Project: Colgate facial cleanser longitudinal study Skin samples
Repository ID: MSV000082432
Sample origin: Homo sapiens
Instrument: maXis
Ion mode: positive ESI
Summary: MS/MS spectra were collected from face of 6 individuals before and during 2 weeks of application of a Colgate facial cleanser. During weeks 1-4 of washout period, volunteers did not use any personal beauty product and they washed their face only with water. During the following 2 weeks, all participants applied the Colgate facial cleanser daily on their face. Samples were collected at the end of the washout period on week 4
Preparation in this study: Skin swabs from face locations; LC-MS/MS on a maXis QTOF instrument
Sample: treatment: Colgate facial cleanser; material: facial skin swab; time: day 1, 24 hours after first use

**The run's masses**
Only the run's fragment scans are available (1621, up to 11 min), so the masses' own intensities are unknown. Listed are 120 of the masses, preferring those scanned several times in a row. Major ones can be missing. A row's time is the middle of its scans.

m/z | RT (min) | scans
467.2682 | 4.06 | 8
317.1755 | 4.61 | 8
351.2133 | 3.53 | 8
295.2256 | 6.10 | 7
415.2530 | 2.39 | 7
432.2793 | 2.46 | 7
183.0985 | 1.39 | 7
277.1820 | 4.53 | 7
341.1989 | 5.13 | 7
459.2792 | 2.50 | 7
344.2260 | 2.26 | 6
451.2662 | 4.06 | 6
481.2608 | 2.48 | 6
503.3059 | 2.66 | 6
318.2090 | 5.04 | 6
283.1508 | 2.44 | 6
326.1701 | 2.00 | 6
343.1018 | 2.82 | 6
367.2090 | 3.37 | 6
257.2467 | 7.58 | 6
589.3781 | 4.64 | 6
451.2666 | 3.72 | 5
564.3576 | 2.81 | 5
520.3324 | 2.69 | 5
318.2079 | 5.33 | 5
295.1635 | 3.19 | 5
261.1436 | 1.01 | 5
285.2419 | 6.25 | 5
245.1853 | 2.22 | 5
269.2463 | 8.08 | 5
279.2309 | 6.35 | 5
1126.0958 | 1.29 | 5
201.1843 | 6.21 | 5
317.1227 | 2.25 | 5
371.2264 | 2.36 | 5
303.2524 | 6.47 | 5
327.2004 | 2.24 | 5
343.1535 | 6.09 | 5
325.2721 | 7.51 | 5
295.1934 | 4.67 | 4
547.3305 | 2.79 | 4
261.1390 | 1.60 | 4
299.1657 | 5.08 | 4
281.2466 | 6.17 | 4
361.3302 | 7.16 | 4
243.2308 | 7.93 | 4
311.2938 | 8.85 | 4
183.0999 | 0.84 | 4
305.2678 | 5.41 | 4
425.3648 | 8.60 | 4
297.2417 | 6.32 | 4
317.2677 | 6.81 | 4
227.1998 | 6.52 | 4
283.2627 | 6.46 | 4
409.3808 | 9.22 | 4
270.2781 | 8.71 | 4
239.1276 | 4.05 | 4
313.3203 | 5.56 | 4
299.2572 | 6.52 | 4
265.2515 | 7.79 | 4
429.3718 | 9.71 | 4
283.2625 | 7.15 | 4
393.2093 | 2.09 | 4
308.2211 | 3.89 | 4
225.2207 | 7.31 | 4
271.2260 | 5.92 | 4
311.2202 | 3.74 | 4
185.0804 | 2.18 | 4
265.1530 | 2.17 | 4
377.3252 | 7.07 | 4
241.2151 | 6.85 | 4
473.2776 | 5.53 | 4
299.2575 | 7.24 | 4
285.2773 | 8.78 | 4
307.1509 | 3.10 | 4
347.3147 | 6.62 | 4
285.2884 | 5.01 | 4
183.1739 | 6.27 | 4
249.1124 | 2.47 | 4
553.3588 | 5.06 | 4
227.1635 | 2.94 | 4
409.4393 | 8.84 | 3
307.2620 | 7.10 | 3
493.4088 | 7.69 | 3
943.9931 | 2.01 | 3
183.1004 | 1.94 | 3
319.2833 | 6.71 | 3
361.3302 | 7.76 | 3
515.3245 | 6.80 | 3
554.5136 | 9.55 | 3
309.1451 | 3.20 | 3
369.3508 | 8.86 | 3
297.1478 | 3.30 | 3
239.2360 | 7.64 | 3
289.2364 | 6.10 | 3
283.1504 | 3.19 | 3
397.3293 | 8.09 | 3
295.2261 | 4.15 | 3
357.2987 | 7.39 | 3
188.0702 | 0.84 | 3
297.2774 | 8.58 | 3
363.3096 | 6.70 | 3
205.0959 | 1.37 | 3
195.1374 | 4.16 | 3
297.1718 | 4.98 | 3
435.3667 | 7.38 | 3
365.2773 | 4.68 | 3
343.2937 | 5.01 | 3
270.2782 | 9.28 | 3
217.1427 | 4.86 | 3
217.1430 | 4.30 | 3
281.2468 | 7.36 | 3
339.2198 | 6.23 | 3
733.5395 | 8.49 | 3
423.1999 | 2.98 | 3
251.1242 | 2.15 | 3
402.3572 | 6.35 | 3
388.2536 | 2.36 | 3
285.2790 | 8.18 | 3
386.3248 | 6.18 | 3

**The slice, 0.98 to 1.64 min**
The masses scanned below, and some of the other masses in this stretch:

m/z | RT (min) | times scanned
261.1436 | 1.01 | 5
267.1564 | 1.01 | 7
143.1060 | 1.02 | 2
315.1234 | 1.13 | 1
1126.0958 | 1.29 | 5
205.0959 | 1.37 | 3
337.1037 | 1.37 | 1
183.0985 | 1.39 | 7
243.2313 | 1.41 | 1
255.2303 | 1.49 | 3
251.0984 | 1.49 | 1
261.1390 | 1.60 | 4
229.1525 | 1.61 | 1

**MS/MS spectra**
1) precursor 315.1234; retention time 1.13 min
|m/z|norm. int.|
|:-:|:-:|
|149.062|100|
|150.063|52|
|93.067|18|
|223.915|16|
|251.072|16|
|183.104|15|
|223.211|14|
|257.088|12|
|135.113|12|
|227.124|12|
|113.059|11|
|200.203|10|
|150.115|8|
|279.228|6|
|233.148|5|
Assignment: Tentative composition C18H19O5+. A better scan would help confirm this. Much of the strong signal is not assigned to this ion.

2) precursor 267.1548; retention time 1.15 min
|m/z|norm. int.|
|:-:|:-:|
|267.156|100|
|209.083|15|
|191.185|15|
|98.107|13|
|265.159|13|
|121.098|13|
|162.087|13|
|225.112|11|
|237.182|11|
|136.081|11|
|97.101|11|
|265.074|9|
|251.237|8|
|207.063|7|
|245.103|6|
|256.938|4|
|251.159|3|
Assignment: Tentative composition C13H24NaO4+. A better scan would help confirm this.

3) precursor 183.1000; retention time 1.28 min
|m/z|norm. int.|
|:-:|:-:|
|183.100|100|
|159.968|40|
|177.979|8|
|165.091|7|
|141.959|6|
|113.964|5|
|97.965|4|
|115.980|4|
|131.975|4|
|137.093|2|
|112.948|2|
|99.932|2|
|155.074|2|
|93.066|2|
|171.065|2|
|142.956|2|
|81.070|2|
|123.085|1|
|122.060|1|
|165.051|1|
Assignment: Likely inorganic or metal-containing ion.

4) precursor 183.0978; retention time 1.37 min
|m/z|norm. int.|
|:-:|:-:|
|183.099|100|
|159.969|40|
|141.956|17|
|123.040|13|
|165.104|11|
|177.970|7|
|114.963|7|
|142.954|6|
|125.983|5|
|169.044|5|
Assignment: Tentative composition C6H11N6O+. A better scan would help confirm this.

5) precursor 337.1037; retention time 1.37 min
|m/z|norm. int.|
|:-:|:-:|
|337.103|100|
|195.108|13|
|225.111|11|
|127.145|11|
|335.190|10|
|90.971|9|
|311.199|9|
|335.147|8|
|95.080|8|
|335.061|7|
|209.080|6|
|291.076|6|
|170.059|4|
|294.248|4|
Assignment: Tentative composition C18H18NaO5+. This ion alone may not settle the call.

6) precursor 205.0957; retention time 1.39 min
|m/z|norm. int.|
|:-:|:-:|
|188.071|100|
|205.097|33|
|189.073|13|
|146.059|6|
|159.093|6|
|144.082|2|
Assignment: Likely Tryptophan, NC(Cc1c[nH]c2ccccc12)C(=O)O (C11H12N2O2, [M+H]+). Likely class: Indoles and derivatives.
Possible structures for C11H12N2O2 [M+H]+ (probability): Tryptophan, NC(Cc1c[nH]c2ccccc12)C(=O)O 0.78; none of these 0.22
Assigned peaks: m/z 146.059 C9H8NO+ loss of C2H5NO; m/z 188.071 C11H10NO2+ loss of NH3; m/z 205.097 precursor

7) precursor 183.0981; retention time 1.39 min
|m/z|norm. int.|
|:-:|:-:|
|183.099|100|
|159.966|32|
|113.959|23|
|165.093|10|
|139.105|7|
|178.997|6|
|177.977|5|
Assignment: Likely inorganic or metal-containing ion. A better scan would help confirm this.

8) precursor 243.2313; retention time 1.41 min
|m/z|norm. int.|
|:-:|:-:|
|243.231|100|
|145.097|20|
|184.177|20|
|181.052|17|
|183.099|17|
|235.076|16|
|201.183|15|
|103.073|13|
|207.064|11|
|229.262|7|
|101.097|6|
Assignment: Ion C15H31O2+, likely [M+H]+ of C15H30O2; structure open.

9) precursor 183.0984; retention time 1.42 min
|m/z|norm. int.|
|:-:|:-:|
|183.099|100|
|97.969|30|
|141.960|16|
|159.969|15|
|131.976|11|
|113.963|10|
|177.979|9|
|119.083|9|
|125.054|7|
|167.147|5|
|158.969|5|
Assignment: Likely inorganic or metal-containing ion.

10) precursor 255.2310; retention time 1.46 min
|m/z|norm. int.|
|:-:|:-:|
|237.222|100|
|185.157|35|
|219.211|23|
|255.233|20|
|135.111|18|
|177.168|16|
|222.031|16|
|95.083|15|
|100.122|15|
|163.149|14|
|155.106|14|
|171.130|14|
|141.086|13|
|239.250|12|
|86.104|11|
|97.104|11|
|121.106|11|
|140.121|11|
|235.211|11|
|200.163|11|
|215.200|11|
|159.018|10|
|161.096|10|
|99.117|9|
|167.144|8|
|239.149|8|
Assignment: Ion C16H31O2+, likely [M+H]+ of C16H30O2; structure open. Much of the strong signal is not assigned to this ion.

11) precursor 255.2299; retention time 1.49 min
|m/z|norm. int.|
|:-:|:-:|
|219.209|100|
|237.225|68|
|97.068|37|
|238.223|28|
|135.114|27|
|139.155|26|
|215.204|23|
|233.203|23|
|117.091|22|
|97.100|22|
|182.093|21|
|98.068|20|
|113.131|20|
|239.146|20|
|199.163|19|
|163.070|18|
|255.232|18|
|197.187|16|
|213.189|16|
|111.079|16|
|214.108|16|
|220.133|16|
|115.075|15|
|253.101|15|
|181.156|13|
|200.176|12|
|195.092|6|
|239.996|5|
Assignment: Tentative composition C16H31O2+. Much of the strong signal is not assigned to this ion.

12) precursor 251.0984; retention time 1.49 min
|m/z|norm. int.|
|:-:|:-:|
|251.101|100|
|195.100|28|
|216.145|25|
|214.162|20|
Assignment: Tentative composition C10H16N2NaO4+. A better scan would help confirm this.

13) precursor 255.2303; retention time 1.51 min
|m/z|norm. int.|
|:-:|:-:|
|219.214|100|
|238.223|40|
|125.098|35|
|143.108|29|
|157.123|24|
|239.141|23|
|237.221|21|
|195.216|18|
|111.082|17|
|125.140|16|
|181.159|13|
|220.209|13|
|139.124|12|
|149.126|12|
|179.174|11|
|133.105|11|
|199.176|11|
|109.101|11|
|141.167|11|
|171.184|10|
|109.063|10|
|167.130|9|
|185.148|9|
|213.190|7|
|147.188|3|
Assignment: Ion C16H31O2+, likely [M+H]+ of C16H30O2; structure open. Much of the strong signal is not assigned to this ion.

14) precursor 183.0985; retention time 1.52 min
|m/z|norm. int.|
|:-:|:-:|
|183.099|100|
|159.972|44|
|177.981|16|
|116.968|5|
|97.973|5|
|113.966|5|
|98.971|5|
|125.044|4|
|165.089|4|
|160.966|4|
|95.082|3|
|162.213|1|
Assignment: Likely inorganic or metal-containing ion. A better scan would help confirm this.

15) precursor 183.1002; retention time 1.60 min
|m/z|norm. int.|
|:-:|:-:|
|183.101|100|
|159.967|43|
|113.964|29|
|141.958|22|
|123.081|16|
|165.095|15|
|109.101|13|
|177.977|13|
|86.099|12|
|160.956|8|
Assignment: Likely inorganic or metal-containing ion.

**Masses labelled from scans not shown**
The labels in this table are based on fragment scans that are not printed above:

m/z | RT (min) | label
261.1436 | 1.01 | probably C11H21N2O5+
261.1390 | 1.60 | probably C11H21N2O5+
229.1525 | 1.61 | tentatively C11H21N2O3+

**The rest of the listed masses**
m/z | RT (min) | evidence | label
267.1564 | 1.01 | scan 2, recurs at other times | tentatively C13H24NaO4+ (perhaps background, or a peak's tail)
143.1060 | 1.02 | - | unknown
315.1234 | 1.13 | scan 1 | tentatively C18H19O5+ (the spectrum may be mixed)
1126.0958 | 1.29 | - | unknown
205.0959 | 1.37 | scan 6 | likely Tryptophan, C11H12N2O2 [M+H]+
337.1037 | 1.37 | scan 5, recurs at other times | tentatively C18H18NaO5+ (perhaps background, or a peak's tail)
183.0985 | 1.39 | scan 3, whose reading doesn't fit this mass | unknown
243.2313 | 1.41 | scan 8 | probably C15H30O2 [M+H]+
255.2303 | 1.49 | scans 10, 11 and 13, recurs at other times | probably C16H30O2 [M+H]+ (the spectrum may be mixed) (perhaps background, or a peak's tail)
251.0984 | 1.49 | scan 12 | tentatively C10H16N2NaO4+